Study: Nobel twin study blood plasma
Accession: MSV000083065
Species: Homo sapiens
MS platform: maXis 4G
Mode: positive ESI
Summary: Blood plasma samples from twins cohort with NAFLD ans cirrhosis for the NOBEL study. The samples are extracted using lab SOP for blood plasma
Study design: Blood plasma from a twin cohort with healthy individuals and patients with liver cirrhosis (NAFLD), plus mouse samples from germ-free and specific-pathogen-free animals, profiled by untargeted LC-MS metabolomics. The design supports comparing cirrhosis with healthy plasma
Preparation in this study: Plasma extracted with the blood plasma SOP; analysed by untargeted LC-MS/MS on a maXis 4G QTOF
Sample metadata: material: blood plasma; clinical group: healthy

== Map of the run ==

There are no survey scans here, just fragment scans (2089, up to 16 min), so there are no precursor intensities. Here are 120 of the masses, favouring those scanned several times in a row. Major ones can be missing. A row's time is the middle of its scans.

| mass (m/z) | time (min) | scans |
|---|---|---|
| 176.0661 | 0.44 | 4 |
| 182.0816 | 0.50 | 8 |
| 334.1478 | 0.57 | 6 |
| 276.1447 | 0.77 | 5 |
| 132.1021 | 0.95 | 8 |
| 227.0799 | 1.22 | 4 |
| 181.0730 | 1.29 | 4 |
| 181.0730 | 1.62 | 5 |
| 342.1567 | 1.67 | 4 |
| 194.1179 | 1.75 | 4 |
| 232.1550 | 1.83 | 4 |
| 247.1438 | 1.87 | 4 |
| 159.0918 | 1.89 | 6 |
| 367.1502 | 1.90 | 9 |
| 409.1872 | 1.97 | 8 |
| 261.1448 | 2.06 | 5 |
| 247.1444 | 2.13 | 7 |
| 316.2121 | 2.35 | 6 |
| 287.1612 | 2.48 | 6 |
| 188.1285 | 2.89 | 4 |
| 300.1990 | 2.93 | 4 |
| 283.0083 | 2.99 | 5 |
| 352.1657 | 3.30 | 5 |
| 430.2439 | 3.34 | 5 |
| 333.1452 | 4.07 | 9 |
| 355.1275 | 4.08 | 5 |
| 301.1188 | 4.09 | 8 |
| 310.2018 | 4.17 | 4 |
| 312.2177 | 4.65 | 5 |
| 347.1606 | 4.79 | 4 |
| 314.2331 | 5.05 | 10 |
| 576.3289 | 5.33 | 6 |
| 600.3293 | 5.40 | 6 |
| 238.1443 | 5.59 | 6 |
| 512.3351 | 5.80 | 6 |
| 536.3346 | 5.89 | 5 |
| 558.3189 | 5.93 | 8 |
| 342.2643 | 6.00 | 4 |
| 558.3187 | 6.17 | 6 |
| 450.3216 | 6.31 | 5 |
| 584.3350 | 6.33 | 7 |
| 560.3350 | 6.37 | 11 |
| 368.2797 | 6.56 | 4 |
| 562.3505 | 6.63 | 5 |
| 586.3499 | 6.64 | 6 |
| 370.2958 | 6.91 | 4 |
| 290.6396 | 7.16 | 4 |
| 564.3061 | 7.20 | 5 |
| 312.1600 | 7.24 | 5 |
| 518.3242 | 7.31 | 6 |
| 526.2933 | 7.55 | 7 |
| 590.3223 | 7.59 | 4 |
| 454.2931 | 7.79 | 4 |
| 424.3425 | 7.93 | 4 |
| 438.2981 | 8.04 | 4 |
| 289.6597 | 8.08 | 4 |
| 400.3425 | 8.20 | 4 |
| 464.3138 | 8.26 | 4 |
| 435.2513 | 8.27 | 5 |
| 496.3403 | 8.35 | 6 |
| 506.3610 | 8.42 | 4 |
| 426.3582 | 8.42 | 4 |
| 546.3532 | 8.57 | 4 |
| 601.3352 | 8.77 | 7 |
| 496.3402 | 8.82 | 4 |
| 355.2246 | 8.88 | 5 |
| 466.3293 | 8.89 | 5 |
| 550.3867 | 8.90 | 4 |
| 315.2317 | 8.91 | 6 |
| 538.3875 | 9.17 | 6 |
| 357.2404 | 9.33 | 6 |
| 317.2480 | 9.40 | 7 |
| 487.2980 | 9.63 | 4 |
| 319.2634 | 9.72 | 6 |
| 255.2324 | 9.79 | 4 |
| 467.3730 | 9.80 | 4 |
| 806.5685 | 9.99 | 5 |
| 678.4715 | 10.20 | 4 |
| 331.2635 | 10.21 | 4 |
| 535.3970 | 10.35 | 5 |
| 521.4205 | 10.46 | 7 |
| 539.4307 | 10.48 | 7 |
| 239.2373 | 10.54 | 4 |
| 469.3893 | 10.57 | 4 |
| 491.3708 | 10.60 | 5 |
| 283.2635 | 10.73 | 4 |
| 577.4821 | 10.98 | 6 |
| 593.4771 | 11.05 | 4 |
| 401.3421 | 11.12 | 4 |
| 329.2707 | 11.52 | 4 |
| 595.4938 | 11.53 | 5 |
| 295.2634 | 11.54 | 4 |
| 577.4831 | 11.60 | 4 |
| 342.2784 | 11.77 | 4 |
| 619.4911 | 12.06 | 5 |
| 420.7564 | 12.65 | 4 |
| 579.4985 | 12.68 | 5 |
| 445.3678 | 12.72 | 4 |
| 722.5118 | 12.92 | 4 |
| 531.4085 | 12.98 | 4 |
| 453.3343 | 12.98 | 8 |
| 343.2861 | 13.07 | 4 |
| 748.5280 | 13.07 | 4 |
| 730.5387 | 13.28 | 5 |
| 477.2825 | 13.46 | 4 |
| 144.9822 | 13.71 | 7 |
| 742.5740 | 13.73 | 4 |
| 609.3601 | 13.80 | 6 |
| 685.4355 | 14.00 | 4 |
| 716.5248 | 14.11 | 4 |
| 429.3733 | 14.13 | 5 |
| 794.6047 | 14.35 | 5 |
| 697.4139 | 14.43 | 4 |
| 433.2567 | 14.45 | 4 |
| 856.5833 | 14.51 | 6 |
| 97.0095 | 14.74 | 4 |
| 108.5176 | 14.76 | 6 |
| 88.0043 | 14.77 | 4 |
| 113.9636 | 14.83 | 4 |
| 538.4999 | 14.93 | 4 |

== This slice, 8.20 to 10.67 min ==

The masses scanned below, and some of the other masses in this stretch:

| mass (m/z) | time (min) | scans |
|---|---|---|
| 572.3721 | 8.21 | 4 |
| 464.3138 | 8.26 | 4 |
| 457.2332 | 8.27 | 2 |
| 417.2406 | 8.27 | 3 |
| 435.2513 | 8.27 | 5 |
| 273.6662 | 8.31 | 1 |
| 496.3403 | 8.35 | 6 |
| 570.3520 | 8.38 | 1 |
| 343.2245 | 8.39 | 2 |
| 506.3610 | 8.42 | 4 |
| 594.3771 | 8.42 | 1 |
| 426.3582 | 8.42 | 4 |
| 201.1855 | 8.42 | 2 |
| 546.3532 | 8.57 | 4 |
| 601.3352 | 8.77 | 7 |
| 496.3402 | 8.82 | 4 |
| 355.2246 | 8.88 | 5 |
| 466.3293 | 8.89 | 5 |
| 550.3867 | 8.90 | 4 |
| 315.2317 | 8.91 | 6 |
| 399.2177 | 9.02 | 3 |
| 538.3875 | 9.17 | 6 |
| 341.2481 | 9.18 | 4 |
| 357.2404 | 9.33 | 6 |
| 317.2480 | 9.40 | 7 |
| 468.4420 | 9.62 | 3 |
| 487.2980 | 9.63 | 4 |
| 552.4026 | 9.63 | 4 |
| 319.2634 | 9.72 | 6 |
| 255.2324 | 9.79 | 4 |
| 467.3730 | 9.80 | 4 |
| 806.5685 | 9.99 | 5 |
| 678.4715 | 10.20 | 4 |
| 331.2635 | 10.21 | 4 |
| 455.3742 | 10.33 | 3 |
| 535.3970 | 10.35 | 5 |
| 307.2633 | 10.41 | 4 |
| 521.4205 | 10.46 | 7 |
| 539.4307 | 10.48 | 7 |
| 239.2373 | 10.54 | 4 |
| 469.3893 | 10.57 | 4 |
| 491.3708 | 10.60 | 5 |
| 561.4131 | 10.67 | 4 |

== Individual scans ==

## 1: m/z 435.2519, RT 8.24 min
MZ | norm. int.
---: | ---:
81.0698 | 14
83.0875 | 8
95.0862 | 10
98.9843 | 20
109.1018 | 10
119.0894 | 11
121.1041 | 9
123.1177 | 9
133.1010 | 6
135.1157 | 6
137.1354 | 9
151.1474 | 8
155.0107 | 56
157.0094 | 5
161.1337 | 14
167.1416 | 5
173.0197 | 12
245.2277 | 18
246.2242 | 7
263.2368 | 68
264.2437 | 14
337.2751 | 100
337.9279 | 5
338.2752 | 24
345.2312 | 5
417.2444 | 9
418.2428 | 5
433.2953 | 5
Ion formula C21H40O7P+; adduct and structure open.

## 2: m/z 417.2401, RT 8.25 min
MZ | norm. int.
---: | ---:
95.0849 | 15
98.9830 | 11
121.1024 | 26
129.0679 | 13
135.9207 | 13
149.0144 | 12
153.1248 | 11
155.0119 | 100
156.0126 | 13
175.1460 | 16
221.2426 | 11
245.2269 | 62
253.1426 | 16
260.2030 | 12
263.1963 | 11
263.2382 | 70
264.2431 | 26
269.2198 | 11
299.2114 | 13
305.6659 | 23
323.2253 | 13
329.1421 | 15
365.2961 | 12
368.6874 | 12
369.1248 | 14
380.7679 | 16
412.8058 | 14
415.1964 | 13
Best ion formula, uncertain: C21H38O6P+.

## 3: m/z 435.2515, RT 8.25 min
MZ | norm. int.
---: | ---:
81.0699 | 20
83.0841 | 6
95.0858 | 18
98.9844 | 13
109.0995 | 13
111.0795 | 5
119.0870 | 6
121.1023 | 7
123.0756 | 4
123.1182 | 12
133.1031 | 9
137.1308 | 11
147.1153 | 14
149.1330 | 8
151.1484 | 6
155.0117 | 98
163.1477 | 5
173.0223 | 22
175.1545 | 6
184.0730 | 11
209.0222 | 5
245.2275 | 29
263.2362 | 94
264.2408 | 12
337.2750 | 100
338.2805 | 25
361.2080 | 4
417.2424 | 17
Ion formula C21H40O7P+; adduct and structure open.

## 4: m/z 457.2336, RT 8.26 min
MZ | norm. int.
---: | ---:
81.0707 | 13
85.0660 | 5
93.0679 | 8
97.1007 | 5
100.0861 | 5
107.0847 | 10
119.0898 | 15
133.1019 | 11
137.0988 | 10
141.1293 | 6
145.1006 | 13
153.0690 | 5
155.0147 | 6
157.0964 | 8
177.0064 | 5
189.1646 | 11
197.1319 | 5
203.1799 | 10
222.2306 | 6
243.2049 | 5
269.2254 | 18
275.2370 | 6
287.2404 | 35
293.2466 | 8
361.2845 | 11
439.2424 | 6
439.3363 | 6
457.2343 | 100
Best ion formula, uncertain: C21H39NaO7P+. Another ion of the same compound would help confirm this.

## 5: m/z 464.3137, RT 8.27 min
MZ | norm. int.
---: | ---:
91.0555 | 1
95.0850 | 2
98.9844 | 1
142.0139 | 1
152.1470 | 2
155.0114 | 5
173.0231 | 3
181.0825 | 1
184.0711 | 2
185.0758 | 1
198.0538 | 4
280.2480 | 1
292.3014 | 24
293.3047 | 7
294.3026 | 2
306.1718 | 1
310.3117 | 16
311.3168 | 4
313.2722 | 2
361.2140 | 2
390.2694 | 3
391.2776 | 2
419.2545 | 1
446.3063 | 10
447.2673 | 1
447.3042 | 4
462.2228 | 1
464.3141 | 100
Ion formula C23H47NO6P+; adduct and structure open.

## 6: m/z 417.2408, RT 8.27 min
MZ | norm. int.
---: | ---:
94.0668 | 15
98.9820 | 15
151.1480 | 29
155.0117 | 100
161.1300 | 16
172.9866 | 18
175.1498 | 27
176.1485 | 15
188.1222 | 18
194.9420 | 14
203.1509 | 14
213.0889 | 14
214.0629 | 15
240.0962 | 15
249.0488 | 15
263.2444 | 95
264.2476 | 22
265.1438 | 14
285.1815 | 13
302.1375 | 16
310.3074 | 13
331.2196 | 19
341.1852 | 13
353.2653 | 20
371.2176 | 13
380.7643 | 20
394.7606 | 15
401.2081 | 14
Best ion formula, uncertain: C21H38O6P+. This scan alone may not settle the call.

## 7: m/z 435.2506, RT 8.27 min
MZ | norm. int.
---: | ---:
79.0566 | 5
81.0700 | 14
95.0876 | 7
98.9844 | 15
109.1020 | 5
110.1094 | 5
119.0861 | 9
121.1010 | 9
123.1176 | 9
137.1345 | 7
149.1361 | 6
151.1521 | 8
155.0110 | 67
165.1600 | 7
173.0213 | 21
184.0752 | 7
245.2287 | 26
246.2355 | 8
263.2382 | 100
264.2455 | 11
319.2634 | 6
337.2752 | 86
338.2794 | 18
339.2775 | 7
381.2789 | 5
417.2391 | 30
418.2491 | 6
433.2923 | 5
Ion formula C21H40O7P+; adduct and structure open.

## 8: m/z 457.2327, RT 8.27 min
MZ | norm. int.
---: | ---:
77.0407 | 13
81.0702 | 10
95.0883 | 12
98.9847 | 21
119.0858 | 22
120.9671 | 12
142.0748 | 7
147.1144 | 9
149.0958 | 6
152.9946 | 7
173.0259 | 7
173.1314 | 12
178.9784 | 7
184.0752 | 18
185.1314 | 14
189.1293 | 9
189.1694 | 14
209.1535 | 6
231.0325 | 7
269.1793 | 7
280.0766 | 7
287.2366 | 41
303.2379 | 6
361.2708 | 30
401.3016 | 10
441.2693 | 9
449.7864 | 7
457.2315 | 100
Small ions: 149.0958 C10H13O+, 119.0858 C9H11+, 81.0702 C6H9+.

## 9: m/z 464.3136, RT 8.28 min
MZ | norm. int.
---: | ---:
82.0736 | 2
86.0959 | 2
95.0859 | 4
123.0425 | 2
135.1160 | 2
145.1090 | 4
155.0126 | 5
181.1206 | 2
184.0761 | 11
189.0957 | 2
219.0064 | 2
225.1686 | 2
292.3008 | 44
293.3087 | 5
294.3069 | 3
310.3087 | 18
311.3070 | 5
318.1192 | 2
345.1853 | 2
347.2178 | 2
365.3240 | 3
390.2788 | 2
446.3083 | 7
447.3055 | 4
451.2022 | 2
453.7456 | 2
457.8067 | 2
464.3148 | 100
Tentatively the lipid LPE O-18:2 (C23H46NO6P, [M+H]+). (p = 0.58).
Assigned peaks: 86.0959: C5H12N+ | 95.0859: C7H11+ | 135.1160: C10H15+ | 292.3008: C20H38N+ | 464.3148: C23H47NO6P+ (precursor)

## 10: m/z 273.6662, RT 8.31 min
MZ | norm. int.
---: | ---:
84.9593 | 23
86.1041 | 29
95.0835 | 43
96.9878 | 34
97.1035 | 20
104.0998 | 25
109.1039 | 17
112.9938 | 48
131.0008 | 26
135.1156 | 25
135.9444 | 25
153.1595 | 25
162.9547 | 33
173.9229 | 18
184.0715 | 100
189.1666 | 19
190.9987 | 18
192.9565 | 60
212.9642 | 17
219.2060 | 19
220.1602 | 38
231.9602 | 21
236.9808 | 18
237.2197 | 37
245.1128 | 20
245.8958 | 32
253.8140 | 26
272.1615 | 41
Reads as inorganic or metal-containing ion. This scan alone may not settle the call. (p = 0.73)

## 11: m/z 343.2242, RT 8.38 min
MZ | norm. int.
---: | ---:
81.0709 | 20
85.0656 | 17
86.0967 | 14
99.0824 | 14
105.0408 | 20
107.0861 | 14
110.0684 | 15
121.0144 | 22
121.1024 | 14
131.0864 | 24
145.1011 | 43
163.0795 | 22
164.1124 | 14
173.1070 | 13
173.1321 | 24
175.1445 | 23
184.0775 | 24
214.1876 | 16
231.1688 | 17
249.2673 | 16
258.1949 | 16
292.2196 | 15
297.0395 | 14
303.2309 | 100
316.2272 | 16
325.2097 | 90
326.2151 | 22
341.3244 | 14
Small ions: 173.1321 C13H17+, 145.1011 C11H13+, 86.0967 C5H12N+.

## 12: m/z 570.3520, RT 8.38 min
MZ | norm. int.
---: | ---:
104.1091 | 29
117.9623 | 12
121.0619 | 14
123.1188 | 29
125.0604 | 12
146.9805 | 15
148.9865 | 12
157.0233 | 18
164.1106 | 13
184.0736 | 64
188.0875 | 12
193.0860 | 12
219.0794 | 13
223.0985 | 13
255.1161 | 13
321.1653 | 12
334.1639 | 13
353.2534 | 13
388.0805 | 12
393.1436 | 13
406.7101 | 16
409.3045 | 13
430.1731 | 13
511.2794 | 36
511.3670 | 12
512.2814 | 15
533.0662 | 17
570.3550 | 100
Best ion formula, uncertain: C28H54NNaO7P+. This scan alone may not settle the call.

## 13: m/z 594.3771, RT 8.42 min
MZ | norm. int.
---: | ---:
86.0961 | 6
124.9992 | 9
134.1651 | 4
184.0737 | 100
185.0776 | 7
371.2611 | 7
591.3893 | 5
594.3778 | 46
Probably PC 21:1;O, C29H56NO9P, as [M+H]+. (p = 0.78).
Assigned peaks: 86.0961: C5H12N+ | 124.9992: C2H6O4P+ | 594.3778: C29H57NO9P+ (precursor)

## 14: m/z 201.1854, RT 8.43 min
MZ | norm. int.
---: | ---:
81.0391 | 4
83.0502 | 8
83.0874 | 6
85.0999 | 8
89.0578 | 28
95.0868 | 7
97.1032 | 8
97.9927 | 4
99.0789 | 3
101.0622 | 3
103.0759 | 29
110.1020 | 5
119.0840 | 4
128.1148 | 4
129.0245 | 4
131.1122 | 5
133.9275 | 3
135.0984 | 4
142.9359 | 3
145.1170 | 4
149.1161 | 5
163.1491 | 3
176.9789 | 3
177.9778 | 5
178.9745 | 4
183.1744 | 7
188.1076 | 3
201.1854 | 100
Ion formula C12H25O2+; adduct and structure open.

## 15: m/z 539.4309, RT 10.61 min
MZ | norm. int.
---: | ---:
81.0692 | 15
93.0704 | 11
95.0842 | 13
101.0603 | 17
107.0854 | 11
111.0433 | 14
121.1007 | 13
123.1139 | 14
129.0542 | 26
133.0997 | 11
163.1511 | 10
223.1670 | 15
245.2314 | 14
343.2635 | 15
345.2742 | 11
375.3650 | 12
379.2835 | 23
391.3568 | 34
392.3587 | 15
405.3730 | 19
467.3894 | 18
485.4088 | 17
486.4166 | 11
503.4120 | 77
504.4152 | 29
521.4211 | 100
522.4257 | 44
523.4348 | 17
Best ion formula, uncertain: C32H59O6+.

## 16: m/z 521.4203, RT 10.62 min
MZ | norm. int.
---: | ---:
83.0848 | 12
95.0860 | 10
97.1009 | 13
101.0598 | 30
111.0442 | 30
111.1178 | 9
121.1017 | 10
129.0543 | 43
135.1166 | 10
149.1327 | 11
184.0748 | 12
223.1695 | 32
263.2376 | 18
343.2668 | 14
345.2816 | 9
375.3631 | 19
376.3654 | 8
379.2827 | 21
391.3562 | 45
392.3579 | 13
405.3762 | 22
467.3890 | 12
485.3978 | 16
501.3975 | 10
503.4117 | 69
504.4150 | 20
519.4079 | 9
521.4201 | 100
Best ion formula, uncertain: C32H57O5+. This scan alone may not settle the call. (p = 0.88).
Assigned peaks: 83.0848: C6H11+ | 95.0860: C7H11+ | 97.1009: C7H13+ | 101.0598: C5H9O2+ | 111.0442: C6H7O2+ | 111.1178: C8H15+ | 121.1017: C9H13+ | 129.0543: C6H9O3+ | 135.1166: C10H15+ | 149.1327: C11H17+ | 223.1695: C14H23O2+ | 263.2376: C18H31O+ | 375.3631: C26H47O+ | 391.3562: C26H47O2+ | 467.3890: C32H51O2+ (3 H2O lost) | 485.3978: C32H53O3+ (2 H2O lost) | 521.4201: C32H57O5+ (precursor)

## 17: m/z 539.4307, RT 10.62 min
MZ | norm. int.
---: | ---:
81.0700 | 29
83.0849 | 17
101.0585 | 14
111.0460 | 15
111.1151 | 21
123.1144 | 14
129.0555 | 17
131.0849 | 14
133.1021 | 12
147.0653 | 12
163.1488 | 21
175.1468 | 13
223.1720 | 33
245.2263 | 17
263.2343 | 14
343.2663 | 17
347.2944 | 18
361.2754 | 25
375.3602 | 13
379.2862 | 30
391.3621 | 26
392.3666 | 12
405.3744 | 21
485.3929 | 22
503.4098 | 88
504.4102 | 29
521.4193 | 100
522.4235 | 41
Likely formula C32H58O6 ([M+H]+, ion C32H59O6+).

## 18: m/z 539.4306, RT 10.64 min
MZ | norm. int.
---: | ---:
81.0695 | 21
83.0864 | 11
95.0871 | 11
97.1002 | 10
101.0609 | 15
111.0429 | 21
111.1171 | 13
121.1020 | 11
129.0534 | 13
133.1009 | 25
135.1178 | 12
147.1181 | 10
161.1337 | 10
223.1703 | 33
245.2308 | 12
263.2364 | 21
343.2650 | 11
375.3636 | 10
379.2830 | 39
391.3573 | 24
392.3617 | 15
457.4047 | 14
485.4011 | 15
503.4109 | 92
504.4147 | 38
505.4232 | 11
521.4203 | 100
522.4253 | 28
Best ion formula, uncertain: C32H59O6+. (p = 0.80).
Assigned peaks: 81.0695: C6H9+ | 83.0864: C6H11+ | 97.1002: C7H13+ | 111.1171: C8H15+ | 121.1020: C9H13+ | 133.1009: C10H13+ | 135.1178: C10H15+ | 223.1703: C14H23O2+ | 263.2364: C18H31O+ | 391.3573: C26H47O2+ | 457.4047: C31H53O2+ | 503.4109: C32H55O4+ (2 H2O lost) | 521.4203: C32H57O5+ (H2O lost)

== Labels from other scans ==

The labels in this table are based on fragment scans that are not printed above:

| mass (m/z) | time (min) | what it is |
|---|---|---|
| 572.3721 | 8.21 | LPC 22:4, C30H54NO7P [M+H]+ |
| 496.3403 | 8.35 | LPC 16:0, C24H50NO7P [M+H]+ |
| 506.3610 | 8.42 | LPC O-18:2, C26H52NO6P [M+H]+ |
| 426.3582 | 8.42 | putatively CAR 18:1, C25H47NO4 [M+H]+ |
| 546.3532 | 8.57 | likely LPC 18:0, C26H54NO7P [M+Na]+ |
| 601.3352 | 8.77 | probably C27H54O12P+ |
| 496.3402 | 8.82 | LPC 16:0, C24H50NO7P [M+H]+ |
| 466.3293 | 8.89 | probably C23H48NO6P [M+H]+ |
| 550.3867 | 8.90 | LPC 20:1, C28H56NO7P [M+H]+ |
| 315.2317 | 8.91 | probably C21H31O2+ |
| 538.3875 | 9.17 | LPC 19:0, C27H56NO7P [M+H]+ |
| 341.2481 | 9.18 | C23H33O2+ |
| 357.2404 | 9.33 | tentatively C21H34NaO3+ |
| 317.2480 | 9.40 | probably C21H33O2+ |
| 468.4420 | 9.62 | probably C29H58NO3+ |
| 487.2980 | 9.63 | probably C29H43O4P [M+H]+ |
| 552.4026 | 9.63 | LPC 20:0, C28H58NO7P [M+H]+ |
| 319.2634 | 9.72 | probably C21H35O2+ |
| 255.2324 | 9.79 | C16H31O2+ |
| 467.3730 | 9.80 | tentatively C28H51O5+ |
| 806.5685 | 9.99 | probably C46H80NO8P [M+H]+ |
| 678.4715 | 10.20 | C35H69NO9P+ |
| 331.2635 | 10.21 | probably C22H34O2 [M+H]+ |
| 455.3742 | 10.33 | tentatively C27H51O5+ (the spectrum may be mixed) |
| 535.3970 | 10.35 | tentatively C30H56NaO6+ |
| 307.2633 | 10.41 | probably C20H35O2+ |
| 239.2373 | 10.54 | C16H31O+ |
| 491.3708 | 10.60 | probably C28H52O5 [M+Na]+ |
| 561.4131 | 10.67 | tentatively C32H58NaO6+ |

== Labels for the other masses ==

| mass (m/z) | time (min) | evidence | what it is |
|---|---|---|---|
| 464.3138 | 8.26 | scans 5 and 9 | tentatively LPE O-18:2, C23H46NO6P [M+H]+ |
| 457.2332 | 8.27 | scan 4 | tentatively C21H39NaO7P+ |
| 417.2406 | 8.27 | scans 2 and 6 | tentatively C21H38O6P+ |
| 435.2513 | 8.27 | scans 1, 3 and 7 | probably C21H40O7P+ |
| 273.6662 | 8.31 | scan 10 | probably an inorganic or metal-containing ion |
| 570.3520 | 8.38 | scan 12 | tentatively C28H54NNaO7P+ |
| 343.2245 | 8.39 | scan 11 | unknown |
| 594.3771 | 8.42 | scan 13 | likely PC 21:1;O, C29H56NO9P [M+H]+ |
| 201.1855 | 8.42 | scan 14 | probably C12H25O2+ |
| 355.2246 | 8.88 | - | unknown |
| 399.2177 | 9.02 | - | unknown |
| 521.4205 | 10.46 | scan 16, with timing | probably [M+H-H2O]+ of the molecule that gives 539.4307 (C32H58O6) |
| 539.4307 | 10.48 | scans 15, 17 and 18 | probably C32H58O6 [M+H]+ |
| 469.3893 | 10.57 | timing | probably [M+H]+ of the molecule that gives 491.3708 (C28H52O5) |

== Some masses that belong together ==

- At 10.48 min, 2 masses probably come from one molecule, C32H58O6: 539.4307 [M+H]+ and 521.4205 [M+H-H2O]+.
- At 10.60 min, 2 masses probably come from one molecule, C28H52O5: 491.3708 [M+Na]+ and 469.3893 [M+H]+.